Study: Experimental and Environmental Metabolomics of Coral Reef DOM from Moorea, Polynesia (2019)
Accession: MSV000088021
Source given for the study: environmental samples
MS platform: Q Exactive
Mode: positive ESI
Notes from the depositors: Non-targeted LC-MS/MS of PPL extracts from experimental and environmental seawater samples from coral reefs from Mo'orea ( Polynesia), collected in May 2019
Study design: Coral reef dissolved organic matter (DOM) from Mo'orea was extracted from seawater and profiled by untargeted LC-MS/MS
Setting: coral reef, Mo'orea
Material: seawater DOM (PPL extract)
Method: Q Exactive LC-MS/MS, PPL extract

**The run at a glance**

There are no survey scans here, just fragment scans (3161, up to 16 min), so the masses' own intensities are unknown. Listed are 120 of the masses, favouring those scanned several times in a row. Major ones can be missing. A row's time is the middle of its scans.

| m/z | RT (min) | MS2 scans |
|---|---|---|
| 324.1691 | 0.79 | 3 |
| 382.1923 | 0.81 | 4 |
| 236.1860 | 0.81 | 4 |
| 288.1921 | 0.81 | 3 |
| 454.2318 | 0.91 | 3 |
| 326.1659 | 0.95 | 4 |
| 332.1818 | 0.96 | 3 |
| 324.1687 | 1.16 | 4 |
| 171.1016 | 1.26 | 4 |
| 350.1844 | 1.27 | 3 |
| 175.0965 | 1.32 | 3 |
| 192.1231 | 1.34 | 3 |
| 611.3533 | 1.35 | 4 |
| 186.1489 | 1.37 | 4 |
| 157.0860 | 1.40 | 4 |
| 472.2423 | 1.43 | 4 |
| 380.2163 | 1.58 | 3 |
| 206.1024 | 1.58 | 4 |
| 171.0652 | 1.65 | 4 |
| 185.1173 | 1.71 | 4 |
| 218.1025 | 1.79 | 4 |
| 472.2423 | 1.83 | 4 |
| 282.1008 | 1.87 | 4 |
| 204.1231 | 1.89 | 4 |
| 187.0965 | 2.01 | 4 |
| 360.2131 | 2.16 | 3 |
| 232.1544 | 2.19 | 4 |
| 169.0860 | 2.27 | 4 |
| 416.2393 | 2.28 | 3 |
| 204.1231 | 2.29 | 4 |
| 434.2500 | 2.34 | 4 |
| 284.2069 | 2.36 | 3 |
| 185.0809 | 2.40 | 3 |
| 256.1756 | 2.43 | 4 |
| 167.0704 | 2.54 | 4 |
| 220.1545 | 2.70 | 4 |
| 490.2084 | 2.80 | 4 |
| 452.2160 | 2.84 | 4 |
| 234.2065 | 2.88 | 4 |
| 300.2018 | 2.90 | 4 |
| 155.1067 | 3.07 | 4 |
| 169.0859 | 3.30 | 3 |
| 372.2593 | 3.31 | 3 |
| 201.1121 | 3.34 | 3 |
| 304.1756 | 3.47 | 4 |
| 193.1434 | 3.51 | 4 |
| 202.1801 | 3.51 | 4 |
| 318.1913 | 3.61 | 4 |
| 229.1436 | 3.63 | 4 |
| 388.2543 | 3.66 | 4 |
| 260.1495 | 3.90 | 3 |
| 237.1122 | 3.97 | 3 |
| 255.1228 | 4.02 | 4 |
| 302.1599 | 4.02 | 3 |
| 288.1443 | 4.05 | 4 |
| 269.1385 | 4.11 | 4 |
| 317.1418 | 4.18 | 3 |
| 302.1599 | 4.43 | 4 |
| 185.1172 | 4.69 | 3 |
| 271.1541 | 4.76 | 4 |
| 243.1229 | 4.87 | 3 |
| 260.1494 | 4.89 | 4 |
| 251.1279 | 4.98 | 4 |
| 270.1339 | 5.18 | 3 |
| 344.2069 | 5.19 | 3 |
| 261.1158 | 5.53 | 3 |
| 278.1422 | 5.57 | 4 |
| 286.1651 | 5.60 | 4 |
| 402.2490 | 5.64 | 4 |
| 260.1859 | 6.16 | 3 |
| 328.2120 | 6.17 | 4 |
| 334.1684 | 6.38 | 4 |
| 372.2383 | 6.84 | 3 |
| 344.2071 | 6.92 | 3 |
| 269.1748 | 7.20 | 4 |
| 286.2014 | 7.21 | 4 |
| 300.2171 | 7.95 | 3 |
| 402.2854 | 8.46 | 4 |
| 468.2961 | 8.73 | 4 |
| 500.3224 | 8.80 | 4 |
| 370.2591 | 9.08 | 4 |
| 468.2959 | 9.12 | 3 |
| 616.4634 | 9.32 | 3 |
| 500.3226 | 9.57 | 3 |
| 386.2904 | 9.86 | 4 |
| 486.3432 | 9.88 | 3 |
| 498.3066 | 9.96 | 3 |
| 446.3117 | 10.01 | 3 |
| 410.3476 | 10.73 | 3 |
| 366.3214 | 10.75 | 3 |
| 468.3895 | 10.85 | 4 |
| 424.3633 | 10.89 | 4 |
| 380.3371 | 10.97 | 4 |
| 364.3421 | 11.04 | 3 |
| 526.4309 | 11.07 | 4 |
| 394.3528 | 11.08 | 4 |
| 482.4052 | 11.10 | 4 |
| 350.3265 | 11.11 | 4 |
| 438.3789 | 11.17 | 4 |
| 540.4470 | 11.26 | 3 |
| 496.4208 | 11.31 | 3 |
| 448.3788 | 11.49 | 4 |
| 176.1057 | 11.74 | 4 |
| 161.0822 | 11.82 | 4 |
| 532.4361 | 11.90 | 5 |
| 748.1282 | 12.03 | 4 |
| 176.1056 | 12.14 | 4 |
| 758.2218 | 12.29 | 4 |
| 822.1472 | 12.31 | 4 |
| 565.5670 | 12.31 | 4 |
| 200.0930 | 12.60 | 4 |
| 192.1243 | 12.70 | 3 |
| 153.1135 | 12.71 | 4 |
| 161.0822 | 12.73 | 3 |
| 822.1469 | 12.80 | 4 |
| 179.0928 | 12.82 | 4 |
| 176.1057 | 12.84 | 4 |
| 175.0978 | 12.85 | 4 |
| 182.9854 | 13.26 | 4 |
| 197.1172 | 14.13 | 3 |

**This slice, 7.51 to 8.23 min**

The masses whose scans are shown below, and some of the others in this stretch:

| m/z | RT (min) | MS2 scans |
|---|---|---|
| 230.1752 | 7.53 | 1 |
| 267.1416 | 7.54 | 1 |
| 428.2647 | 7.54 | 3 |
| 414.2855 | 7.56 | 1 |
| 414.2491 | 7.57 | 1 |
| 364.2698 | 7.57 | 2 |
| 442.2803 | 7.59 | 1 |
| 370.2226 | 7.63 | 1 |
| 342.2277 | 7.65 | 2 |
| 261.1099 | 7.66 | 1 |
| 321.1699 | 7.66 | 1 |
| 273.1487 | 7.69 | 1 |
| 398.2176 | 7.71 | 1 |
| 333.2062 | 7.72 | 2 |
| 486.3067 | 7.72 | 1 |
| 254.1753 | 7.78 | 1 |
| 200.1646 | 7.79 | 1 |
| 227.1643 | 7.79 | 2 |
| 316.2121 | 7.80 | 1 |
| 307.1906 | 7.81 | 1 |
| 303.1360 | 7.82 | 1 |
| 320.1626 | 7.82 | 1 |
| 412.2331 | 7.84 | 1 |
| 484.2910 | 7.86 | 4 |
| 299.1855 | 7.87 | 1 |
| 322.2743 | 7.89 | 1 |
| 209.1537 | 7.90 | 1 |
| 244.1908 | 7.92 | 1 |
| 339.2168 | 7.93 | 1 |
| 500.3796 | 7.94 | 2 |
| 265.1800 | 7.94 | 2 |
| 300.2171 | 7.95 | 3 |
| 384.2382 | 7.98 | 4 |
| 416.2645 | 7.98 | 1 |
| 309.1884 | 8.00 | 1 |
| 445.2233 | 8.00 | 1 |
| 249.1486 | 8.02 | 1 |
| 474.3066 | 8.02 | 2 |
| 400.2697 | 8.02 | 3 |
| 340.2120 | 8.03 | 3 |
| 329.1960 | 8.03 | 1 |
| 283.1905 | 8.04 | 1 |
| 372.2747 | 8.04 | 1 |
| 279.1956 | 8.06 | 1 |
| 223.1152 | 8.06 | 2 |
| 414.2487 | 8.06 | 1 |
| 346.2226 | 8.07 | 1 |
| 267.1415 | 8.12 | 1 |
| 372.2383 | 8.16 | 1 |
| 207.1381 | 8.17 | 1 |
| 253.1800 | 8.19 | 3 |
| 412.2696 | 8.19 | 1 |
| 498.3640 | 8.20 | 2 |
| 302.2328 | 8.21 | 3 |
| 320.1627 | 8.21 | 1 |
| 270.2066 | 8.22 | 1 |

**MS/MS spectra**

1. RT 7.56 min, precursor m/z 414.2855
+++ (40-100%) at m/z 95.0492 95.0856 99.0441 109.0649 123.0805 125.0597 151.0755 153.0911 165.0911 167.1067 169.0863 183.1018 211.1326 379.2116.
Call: The ion is C22H40NO6+.
Annotated peaks: 211.1326 C12H19O3+; 183.1018 C10H15O3+; 169.0863 C9H13O3+; 167.1067 C10H15O2+; 165.0911 C10H13O2+; 153.0911 C9H13O2+; 151.0755 C9H11O2+; 125.0597 C7H9O2+; 109.0649 C7H9O+; 99.0441 C5H7O2+; 95.0856 C7H11+; 95.0492 C6H7O+

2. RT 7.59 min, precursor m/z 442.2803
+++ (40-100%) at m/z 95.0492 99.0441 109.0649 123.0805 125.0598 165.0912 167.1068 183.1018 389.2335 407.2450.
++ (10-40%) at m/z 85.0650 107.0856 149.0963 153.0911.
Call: Ion C23H40NO7+, likely [M+NH4]+ of C23H36O7; structure open.
Annotated peaks: 389.2335 C23H33O5+ loss of 2 H2O + NH3; 183.1018 C10H15O3+; 167.1068 C10H15O2+; 165.0912 C10H13O2+; 153.0911 C9H13O2+; 125.0598 C7H9O2+; 109.0649 C7H9O+; 107.0856 C8H11+; 99.0441 C5H7O2+; 95.0492 C6H7O+; 85.0650 C5H9O+

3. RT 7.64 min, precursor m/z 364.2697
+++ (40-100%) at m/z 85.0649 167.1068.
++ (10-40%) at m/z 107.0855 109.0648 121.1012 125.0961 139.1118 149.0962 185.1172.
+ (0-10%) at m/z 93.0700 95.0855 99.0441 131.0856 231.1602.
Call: Ion C18H38NO6+, likely [M+NH4]+ of C18H34O6; structure open.
Annotated peaks: 231.1602 C12H23O4+; 185.1172 C10H17O3+; 167.1068 C10H15O2+; 139.1118 C9H15O+; 131.0856 C10H11+; 125.0961 C8H13O+; 109.0648 C7H9O+; 107.0855 C8H11+; 99.0441 C5H7O2+; 95.0855 C7H11+; 93.0700 C7H9+; 85.0649 C5H9O+

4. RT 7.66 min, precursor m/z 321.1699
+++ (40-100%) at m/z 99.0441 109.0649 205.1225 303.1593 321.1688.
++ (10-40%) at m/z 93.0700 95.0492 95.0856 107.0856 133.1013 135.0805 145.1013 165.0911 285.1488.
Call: The ion is C18H25O5+.
Annotated peaks: 321.1688 C18H25O5+ precursor; 303.1593 C18H23O4+ loss of H2O; 285.1488 C18H21O3+ loss of 2 H2O; 205.1225 C13H17O2+; 165.0911 C10H13O2+; 109.0649 C7H9O+; 107.0856 C8H11+; 99.0441 C5H7O2+; 95.0856 C7H11+; 95.0492 C6H7O+; 93.0700 C7H9+

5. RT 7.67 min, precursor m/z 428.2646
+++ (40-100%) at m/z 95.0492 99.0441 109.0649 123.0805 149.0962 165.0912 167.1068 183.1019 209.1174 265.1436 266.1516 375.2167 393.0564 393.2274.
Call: Ion C22H38NO7+, likely [M+NH4]+ of C22H34O7; structure open.
Annotated peaks: 393.2274 C22H33O6+ loss of H2O + NH3; 375.2167 C22H31O5+ loss of 2 H2O + NH3; 266.1516 C15H22O4+•; 265.1436 C15H21O4+; 209.1174 C12H17O3+; 183.1019 C10H15O3+; 167.1068 C10H15O2+; 165.0912 C10H13O2+; 109.0649 C7H9O+; 99.0441 C5H7O2+; 95.0492 C6H7O+

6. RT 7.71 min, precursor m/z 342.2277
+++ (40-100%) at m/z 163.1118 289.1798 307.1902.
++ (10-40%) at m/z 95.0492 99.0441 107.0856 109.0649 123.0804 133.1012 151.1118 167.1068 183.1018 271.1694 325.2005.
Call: Ion C18H32NO5+, likely [M+NH4]+ of C18H28O5; structure open.
Annotated peaks: 325.2005 C18H29O5+ loss of NH3; 307.1902 C18H27O4+ loss of H2O + NH3; 289.1798 C18H25O3+ loss of 2 H2O + NH3; 271.1694 C18H23O2+; 183.1018 C10H15O3+; 167.1068 C10H15O2+; 163.1118 C11H15O+; 151.1118 C10H15O+; 109.0649 C7H9O+; 107.0856 C8H11+; 99.0441 C5H7O2+; 95.0492 C6H7O+

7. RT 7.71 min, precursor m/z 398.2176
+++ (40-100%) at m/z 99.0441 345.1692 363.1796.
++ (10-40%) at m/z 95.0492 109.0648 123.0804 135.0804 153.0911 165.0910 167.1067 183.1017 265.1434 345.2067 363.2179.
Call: Ion C20H32NO7+, likely [M+NH4]+ of C20H28O7; structure open.
Annotated peaks: 363.1796 C20H27O6+ loss of H2O + NH3; 345.1692 C20H25O5+ loss of 2 H2O + NH3; 265.1434 C15H21O4+; 183.1017 C10H15O3+; 167.1067 C10H15O2+; 165.0910 C10H13O2+; 153.0911 C9H13O2+; 109.0648 C7H9O+; 99.0441 C5H7O2+; 95.0492 C6H7O+

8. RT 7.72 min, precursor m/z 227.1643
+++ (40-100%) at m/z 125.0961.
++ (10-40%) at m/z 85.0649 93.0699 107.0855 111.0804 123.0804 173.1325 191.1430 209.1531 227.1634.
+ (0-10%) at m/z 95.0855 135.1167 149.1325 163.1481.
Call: The ion is C13H23O3+.
Annotated peaks: 227.1634 C13H23O3+ precursor; 209.1531 C13H21O2+ loss of H2O; 191.1430 C13H19O+ loss of 2 H2O; 173.1325 C13H17+ loss of 3 H2O; 163.1481 C12H19+ loss of CH2O2 + H2O; 149.1325 C11H17+ loss of C2H6O3; 135.1167 C10H15+ loss of C3H8O3; 125.0961 C8H13O+; 111.0804 C7H11O+; 107.0855 C8H11+; 95.0855 C7H11+; 93.0699 C7H9+; 85.0649 C5H9O+

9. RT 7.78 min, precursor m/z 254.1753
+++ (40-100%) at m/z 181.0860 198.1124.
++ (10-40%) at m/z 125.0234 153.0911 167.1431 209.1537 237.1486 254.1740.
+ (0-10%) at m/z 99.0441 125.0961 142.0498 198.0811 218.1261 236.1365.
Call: The ion is C14H24NO3+.
Annotated peaks: 254.1740 C14H24NO3+ precursor; 237.1486 C14H21O3+ loss of NH3; 209.1537 C13H21O2+ loss of CH3NO; 198.1124 C10H16NO3+ loss of C4H8; 181.0860 C10H13O3+ loss of C4H11N; 167.1431 C11H19O+ loss of C3H5NO2; 153.0911 C9H13O2+; 125.0234 C6H5O3+

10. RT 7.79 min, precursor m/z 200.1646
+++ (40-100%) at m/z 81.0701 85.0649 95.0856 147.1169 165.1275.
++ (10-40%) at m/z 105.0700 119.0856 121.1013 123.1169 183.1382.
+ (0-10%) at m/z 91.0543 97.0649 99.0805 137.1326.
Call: The ion is C11H22NO2+.
Annotated peaks: 183.1382 C11H19O2+ loss of NH3; 165.1275 C11H17O+ loss of H2O + NH3; 147.1169 C11H15+ loss of 2 H2O + NH3; 137.1326 C10H17+ loss of CH5NO2; 123.1169 C9H15+ loss of C2H7NO2; 119.0856 C9H11+; 105.0700 C8H9+; 99.0805 C6H11O+; 97.0649 C6H9O+; 95.0856 C7H11+; 91.0543 C7H7+; 85.0649 C5H9O+; 81.0701 C6H9+

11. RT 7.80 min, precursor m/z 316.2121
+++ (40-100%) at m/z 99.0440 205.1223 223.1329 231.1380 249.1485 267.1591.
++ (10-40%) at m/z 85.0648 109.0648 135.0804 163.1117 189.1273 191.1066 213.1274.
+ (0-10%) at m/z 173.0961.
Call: Ion C16H30NO5+, likely [M+NH4]+ of C16H26O5; structure open.
Annotated peaks: 267.1591 C15H23O4+; 249.1485 C15H21O3+; 231.1380 C15H19O2+; 223.1329 C13H19O3+; 213.1274 C15H17O+; 205.1223 C13H17O2+; 189.1273 C13H17O+; 173.0961 C12H13O+; 163.1117 C11H15O+; 109.0648 C7H9O+; 99.0440 C5H7O2+; 85.0648 C5H9O+

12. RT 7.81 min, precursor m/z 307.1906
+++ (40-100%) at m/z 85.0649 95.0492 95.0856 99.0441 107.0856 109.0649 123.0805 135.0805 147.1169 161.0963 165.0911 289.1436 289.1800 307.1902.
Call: The ion is C18H27O4+.
Annotated peaks: 307.1902 C18H27O4+ precursor; 289.1800 C18H25O3+ loss of H2O; 165.0911 C10H13O2+; 161.0963 C11H13O+; 147.1169 C11H15+; 109.0649 C7H9O+; 107.0856 C8H11+; 99.0441 C5H7O2+; 95.0856 C7H11+; 95.0492 C6H7O+; 85.0649 C5H9O+

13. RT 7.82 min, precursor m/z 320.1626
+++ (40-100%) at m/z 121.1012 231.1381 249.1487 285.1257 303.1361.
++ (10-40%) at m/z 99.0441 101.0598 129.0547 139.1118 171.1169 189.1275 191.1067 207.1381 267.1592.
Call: The ion is C15H27ClNO4+.
Annotated peaks: 303.1361 C15H24ClO4+ loss of NH3; 285.1257 C15H22ClO3+ loss of H2O + NH3; 207.1381 C13H19O2+; 191.1067 C12H15O2+; 189.1275 C13H17O+; 171.1169 C13H15+; 139.1118 C9H15O+; 129.0547 C6H9O3+; 101.0598 C5H9O2+; 99.0441 C5H7O2+

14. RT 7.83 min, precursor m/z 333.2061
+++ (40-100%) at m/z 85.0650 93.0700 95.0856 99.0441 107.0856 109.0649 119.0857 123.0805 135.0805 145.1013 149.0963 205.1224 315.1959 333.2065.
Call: The ion is C20H29O4+.
Annotated peaks: 333.2065 C20H29O4+ precursor; 315.1959 C20H27O3+ loss of H2O; 205.1224 C13H17O2+; 119.0857 C9H11+; 109.0649 C7H9O+; 107.0856 C8H11+; 99.0441 C5H7O2+; 95.0856 C7H11+; 93.0700 C7H9+; 85.0650 C5H9O+

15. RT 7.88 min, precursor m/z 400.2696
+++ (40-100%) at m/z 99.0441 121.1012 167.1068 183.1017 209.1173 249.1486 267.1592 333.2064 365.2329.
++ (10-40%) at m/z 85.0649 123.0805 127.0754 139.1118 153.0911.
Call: Ion C21H38NO6+, likely [M+NH4]+ of C21H34O6; structure open.
Annotated peaks: 365.2329 C21H33O5+ loss of H2O + NH3; 333.2064 C20H29O4+; 267.1592 C15H23O4+; 209.1173 C12H17O3+; 183.1017 C10H15O3+; 167.1068 C10H15O2+; 153.0911 C9H13O2+; 139.1118 C9H15O+; 127.0754 C7H11O2+; 99.0441 C5H7O2+; 85.0649 C5H9O+

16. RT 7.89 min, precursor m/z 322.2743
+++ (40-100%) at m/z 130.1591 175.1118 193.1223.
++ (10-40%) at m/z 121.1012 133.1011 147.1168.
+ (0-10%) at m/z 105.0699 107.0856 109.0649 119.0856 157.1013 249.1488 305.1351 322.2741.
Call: Ion C20H36NO2+, likely [M+H]+ of C20H35NO2; structure open.
Annotated peaks: 322.2741 C20H36NO2+ precursor; 193.1223 C12H17O2+; 175.1118 C12H15O+; 147.1168 C11H15+; 130.1591 C8H20N+; 119.0856 C9H11+

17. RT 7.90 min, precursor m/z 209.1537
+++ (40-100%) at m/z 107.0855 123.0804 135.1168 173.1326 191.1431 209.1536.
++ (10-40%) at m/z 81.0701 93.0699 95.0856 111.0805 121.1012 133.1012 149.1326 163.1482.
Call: The ion is C13H21O2+.
Annotated peaks: 209.1536 C13H21O2+ precursor; 191.1431 C13H19O+ loss of H2O; 173.1326 C13H17+ loss of 2 H2O; 163.1482 C12H19+ loss of CH2O2; 149.1326 C11H17+ loss of C2H4O2; 135.1168 C10H15+ loss of C3H6O2; 111.0805 C7H11O+ loss of C6H10O; 107.0855 C8H11+; 95.0856 C7H11+; 93.0699 C7H9+; 81.0701 C6H9+

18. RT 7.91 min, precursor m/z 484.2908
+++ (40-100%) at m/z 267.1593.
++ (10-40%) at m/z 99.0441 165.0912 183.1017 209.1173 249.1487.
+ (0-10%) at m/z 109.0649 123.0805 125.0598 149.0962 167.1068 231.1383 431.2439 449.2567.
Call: Ion C25H42NO8+, likely [M+NH4]+ of C25H38O8; structure open.
Annotated peaks: 431.2439 C25H35O6+ loss of 2 H2O + NH3; 267.1593 C15H23O4+; 249.1487 C15H21O3+; 231.1383 C15H19O2+; 209.1173 C12H17O3+; 183.1017 C10H15O3+; 167.1068 C10H15O2+; 165.0912 C10H13O2+; 125.0598 C7H9O2+; 109.0649 C7H9O+; 99.0441 C5H7O2+

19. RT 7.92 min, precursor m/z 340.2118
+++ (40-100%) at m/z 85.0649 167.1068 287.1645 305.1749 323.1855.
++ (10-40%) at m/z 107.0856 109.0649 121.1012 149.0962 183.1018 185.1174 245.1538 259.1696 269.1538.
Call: Ion C18H30NO5+, likely [M+NH4]+ of C18H26O5; structure open.
Annotated peaks: 323.1855 C18H27O5+ loss of NH3; 305.1749 C18H25O4+ loss of H2O + NH3; 287.1645 C18H23O3+ loss of 2 H2O + NH3; 269.1538 C18H21O2+; 259.1696 C17H23O2+; 245.1538 C16H21O2+; 185.1174 C10H17O3+; 183.1018 C10H15O3+; 167.1068 C10H15O2+; 109.0649 C7H9O+; 107.0856 C8H11+; 85.0649 C5H9O+

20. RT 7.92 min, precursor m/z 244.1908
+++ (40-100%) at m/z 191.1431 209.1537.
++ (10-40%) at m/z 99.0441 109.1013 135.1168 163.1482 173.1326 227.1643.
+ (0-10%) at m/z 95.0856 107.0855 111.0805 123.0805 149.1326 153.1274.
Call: Ion C13H26NO3+, likely [M+NH4]+ of C13H22O3; structure open.
Annotated peaks: 227.1643 C13H23O3+ loss of NH3; 209.1537 C13H21O2+ loss of H2O + NH3; 191.1431 C13H19O+ loss of 2 H2O + NH3; 173.1326 C13H17+; 163.1482 C12H19+; 153.1274 C10H17O+ loss of C3H9NO2; 149.1326 C11H17+; 135.1168 C10H15+; 111.0805 C7H11O+; 109.1013 C8H13+; 107.0855 C8H11+; 99.0441 C5H7O2+; 95.0856 C7H11+

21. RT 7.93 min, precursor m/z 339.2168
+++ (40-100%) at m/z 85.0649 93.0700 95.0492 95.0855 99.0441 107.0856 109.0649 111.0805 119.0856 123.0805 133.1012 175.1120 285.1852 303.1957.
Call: The ion is C19H31O5+.
Annotated peaks: 303.1957 C19H27O3+ loss of 2 H2O; 285.1852 C19H25O2+ loss of 3 H2O; 175.1120 C12H15O+; 119.0856 C9H11+; 111.0805 C7H11O+; 109.0649 C7H9O+; 107.0856 C8H11+; 99.0441 C5H7O2+; 95.0855 C7H11+; 95.0492 C6H7O+; 93.0700 C7H9+; 85.0649 C5H9O+

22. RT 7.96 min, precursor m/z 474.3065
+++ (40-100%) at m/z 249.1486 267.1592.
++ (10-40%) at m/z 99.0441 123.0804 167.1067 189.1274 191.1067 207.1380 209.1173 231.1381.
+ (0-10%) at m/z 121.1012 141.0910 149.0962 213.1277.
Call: Ion C24H44NO8+, likely [M+NH4]+ of C24H40O8; structure open.
Annotated peaks: 267.1592 C15H23O4+; 249.1486 C15H21O3+; 231.1381 C15H19O2+; 213.1277 C15H17O+; 209.1173 C12H17O3+; 207.1380 C13H19O2+; 191.1067 C12H15O2+; 189.1274 C13H17O+; 167.1067 C10H15O2+; 141.0910 C8H13O2+; 99.0441 C5H7O2+

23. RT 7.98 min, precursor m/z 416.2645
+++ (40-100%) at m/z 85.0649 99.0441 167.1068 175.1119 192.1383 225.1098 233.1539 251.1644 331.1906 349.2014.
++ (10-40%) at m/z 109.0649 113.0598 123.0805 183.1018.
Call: The ion is C21H38NO7+.
Annotated peaks: 349.2014 C20H29O5+; 331.1906 C20H27O4+; 251.1644 C15H23O3+; 192.1383 C12H18NO+; 183.1018 C10H15O3+; 175.1119 C12H15O+; 167.1068 C10H15O2+; 113.0598 C6H9O2+; 109.0649 C7H9O+; 99.0441 C5H7O2+; 85.0649 C5H9O+

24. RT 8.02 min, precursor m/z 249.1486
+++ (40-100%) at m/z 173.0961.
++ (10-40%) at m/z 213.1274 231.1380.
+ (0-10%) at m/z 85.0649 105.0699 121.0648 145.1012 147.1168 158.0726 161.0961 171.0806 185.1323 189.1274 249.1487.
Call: The ion is C15H21O3+.
Annotated peaks: 249.1487 C15H21O3+ precursor; 231.1380 C15H19O2+ loss of H2O; 213.1274 C15H17O+ loss of 2 H2O; 173.0961 C12H13O+ loss of C3H8O2

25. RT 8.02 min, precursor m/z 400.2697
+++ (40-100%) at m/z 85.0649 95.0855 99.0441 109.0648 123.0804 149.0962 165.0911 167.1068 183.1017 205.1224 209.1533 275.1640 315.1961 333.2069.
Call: Ion C21H38NO6+, likely [M+NH4]+ of C21H34O6; structure open.
Annotated peaks: 333.2069 C20H29O4+; 315.1961 C20H27O3+; 209.1533 C13H21O2+; 205.1224 C13H17O2+; 183.1017 C10H15O3+; 167.1068 C10H15O2+; 165.0911 C10H13O2+; 109.0648 C7H9O+; 99.0441 C5H7O2+; 95.0855 C7H11+; 85.0649 C5H9O+

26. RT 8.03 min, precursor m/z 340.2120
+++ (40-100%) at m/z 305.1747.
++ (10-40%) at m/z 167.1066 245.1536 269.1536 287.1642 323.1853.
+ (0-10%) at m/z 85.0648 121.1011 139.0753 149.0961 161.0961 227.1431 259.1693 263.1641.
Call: Level 3: related to the [M+NH4]+ ion of Isolactarorufin, CC1(C)CC2C(C1)C(C)(O)C13CC1(COC3=O)C2O, with +C3H4O (+56.0262 Da). Formula C18H26O5, [M+NH4]+. The scaffold is a hypothesis.
Annotated peaks: 323.1853 C18H27O5+ loss of NH3; 305.1747 C18H25O4+ loss of H2O + NH3; 287.1642 C18H23O3+ loss of 2 H2O + NH3; 269.1536 C18H21O2+; 259.1693 C17H23O2+; 245.1536 C16H21O2+; 227.1431 C16H19O+; 161.0961 C11H13O+

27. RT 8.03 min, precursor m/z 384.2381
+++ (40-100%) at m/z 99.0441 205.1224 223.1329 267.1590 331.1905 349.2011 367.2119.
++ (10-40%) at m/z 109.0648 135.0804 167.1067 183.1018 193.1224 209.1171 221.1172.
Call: Ion C20H34NO6+, likely [M+NH4]+ of C20H30O6; structure open.
Annotated peaks: 367.2119 C20H31O6+ loss of NH3; 349.2011 C20H29O5+ loss of H2O + NH3; 331.1905 C20H27O4+ loss of 2 H2O + NH3; 267.1590 C15H23O4+; 223.1329 C13H19O3+; 221.1172 C13H17O3+; 209.1171 C12H17O3+; 205.1224 C13H17O2+; 193.1224 C12H17O2+; 183.1018 C10H15O3+; 167.1067 C10H15O2+; 109.0648 C7H9O+; 99.0441 C5H7O2+

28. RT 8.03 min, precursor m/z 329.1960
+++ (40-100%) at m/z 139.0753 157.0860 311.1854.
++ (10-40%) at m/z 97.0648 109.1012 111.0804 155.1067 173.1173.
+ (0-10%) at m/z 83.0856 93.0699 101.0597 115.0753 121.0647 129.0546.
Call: The ion is C17H29O6+.
Annotated peaks: 311.1854 C17H27O5+ loss of H2O; 173.1173 C9H17O3+; 157.0860 C8H13O3+; 155.1067 C9H15O2+; 139.0753 C8H11O2+; 129.0546 C6H9O3+; 121.0647 C8H9O+; 115.0753 C6H11O2+; 111.0804 C7H11O+; 109.1012 C8H13+; 101.0597 C5H9O2+; 97.0648 C6H9O+; 93.0699 C7H9+; 83.0856 C6H11+

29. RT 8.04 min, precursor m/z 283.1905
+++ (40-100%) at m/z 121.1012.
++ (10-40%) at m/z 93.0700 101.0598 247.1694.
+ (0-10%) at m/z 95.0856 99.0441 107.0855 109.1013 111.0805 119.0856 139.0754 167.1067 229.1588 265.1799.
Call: Ion C16H27O4+, likely [M+H]+ of C16H26O4; structure open.
Annotated peaks: 265.1799 C16H25O3+ loss of H2O; 247.1694 C16H23O2+ loss of 2 H2O; 229.1588 C16H21O+ loss of 3 H2O; 167.1067 C10H15O2+; 139.0754 C8H11O2+; 119.0856 C9H11+; 111.0805 C7H11O+; 109.1013 C8H13+; 107.0855 C8H11+; 101.0598 C5H9O2+; 99.0441 C5H7O2+; 95.0856 C7H11+; 93.0700 C7H9+

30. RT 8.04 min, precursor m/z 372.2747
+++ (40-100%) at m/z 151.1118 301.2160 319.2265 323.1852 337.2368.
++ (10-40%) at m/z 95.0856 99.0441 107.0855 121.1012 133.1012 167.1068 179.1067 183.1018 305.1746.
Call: Ion C20H38NO5+, likely [M+NH4]+ of C20H34O5; structure open.
Annotated peaks: 337.2368 C20H33O4+ loss of H2O + NH3; 319.2265 C20H31O3+ loss of 2 H2O + NH3; 301.2160 C20H29O2+; 183.1018 C10H15O3+; 179.1067 C11H15O2+; 167.1068 C10H15O2+; 151.1118 C10H15O+; 107.0855 C8H11+; 99.0441 C5H7O2+; 95.0856 C7H11+

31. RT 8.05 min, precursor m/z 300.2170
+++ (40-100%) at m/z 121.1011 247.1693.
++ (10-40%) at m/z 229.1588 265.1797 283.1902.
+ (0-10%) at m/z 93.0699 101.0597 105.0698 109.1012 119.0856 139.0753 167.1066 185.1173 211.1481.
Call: The ion is C16H30NO4+.
Annotated peaks: 283.1902 C16H27O4+ loss of NH3; 265.1797 C16H25O3+ loss of H2O + NH3; 247.1693 C16H23O2+ loss of 2 H2O + NH3; 229.1588 C16H21O+; 211.1481 C16H19+; 185.1173 C10H17O3+; 167.1066 C10H15O2+; 139.0753 C8H11O2+; 109.1012 C8H13+; 101.0597 C5H9O2+; 93.0699 C7H9+

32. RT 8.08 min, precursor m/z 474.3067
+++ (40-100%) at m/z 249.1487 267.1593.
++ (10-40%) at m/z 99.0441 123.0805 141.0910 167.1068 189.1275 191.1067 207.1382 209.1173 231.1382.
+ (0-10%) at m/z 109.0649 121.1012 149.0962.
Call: Ion C24H44NO8+, likely [M+NH4]+ of C24H40O8; structure open.
Annotated peaks: 267.1593 C15H23O4+; 249.1487 C15H21O3+; 231.1382 C15H19O2+; 209.1173 C12H17O3+; 207.1382 C13H19O2+; 191.1067 C12H15O2+; 189.1275 C13H17O+; 167.1068 C10H15O2+; 141.0910 C8H13O2+; 109.0649 C7H9O+; 99.0441 C5H7O2+

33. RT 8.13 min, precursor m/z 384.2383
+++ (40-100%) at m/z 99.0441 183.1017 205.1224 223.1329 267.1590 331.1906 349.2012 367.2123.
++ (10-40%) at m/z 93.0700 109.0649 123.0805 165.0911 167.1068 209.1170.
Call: Ion C20H34NO6+, likely [M+NH4]+ of C20H30O6; structure open.
Annotated peaks: 367.2123 C20H31O6+ loss of NH3; 349.2012 C20H29O5+ loss of H2O + NH3; 331.1906 C20H27O4+ loss of 2 H2O + NH3; 267.1590 C15H23O4+; 223.1329 C13H19O3+; 209.1170 C12H17O3+; 205.1224 C13H17O2+; 183.1017 C10H15O3+; 167.1068 C10H15O2+; 165.0911 C10H13O2+; 109.0649 C7H9O+; 99.0441 C5H7O2+; 93.0700 C7H9+

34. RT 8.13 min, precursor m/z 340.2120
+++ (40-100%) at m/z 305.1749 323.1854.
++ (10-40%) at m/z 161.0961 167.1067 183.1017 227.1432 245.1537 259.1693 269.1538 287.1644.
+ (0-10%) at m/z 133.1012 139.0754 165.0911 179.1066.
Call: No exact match. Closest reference: Isolactarorufin, CC1(C)CC2C(C1)C(C)(O)C13CC1(COC3=O)C2O ([M+NH4]+ 284.1856), shifted by +56.0262 (+C3H4O). That gives C18H26O5 ([M+NH4]+). The link is tentative.
Annotated peaks: 323.1854 C18H27O5+ loss of NH3; 305.1749 C18H25O4+ loss of H2O + NH3; 287.1644 C18H23O3+ loss of 2 H2O + NH3; 269.1538 C18H21O2+; 259.1693 C17H23O2+; 245.1537 C16H21O2+; 227.1432 C16H19O+; 165.0911 C10H13O2+; 161.0961 C11H13O+

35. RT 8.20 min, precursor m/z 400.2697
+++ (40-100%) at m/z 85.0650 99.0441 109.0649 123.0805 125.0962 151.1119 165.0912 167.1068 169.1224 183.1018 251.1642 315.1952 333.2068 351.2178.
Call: The ion is C21H38NO6+.
Annotated peaks: 351.2178 C20H31O5+; 333.2068 C20H29O4+; 315.1952 C20H27O3+; 251.1642 C15H23O3+; 183.1018 C10H15O3+; 169.1224 C10H17O2+; 167.1068 C10H15O2+; 165.0912 C10H13O2+; 151.1119 C10H15O+; 125.0962 C8H13O+; 109.0649 C7H9O+; 99.0441 C5H7O2+; 85.0650 C5H9O+

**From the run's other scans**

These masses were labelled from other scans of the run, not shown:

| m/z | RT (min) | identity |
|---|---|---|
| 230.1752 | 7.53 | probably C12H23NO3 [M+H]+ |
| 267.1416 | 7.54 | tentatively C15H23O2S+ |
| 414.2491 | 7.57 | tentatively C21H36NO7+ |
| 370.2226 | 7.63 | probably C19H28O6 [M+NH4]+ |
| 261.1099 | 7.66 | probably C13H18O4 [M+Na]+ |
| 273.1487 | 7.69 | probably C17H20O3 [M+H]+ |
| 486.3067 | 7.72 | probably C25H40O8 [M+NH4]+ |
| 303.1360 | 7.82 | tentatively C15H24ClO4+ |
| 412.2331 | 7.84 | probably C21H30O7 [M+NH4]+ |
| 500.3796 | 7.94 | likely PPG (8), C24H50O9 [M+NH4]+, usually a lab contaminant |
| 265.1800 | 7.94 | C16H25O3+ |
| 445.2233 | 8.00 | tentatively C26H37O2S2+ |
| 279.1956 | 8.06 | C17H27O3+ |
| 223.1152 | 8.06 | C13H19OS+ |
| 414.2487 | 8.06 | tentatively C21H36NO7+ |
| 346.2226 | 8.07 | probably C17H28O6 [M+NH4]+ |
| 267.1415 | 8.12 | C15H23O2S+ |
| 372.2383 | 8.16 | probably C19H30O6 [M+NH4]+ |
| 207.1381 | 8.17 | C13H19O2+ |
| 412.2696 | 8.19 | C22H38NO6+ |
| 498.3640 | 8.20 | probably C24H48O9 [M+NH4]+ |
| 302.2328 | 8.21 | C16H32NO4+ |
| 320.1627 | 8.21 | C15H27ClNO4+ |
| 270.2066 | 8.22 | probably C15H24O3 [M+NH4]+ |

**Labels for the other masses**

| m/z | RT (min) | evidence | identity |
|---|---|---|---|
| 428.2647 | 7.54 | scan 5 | probably C22H34O7 [M+NH4]+ |
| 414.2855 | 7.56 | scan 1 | C22H40NO6+ |
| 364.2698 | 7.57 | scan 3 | probably C18H34O6 [M+NH4]+ |
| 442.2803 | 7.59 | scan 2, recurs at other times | probably C23H36O7 [M+NH4]+ (perhaps background, or a peak's tail) |
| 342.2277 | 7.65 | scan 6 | probably C18H28O5 [M+NH4]+ |
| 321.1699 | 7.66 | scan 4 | C18H25O5+ |
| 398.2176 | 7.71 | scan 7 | probably C20H28O7 [M+NH4]+ |
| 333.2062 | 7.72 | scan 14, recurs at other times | C20H29O4+ (perhaps background, or a peak's tail) |
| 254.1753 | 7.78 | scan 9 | C14H24NO3+ |
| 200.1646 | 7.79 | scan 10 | C11H22NO2+ |
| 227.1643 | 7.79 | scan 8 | C13H23O3+ |
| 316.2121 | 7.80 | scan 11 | probably C16H26O5 [M+NH4]+ |
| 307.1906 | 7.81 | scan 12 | C18H27O4+ |
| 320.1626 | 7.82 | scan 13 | C15H27ClNO4+ |
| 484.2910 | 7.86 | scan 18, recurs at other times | probably C25H38O8 [M+NH4]+ (perhaps background, or a peak's tail) |
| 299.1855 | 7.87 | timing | probably [M+H]+ of the molecule that gives 316.2121 (C16H26O5) |
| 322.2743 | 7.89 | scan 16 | probably C20H35NO2 [M+H]+ |
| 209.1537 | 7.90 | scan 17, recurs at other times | C13H21O2+ (perhaps background, or a peak's tail) |
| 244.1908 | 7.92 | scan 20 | probably C13H22O3 [M+NH4]+ |
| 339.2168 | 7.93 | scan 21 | C19H31O5+ |
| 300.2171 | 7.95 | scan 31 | C16H30NO4+ |
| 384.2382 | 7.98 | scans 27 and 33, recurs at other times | probably C20H30O6 [M+NH4]+ (perhaps background, or a peak's tail) |
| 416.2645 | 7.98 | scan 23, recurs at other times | C21H38NO7+ (perhaps background, or a peak's tail) |
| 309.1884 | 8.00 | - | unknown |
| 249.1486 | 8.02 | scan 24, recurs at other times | C15H21O3+ (perhaps background, or a peak's tail) |
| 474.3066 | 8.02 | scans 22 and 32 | probably C24H40O8 [M+NH4]+ |
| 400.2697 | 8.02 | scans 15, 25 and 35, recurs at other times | probably C21H34O6 [M+NH4]+ (perhaps background, or a peak's tail) |
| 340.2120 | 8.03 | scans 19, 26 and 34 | probably C18H26O5 [M+NH4]+ |
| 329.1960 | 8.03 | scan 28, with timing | probably [M+H]+ of the molecule that gives 346.2226 (C17H28O6) |
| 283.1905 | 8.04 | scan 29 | probably C16H26O4 [M+H]+ |
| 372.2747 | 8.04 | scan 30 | probably C20H34O5 [M+NH4]+ |
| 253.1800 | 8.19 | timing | probably [M+H]+ of the molecule that gives 270.2066 (C15H24O3) |

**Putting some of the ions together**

- At 7.80 min, 2 masses probably come from one molecule, C16H26O5: 316.2121 [M+NH4]+ and 299.1855 [M+H]+.
- At 8.07 min, 2 masses probably come from one molecule, C17H28O6: 346.2226 [M+NH4]+ and 329.1960 [M+H]+.
- At 8.22 min, 2 masses probably come from one molecule, C15H24O3: 270.2066 [M+NH4]+ and 253.1800 [M+H]+.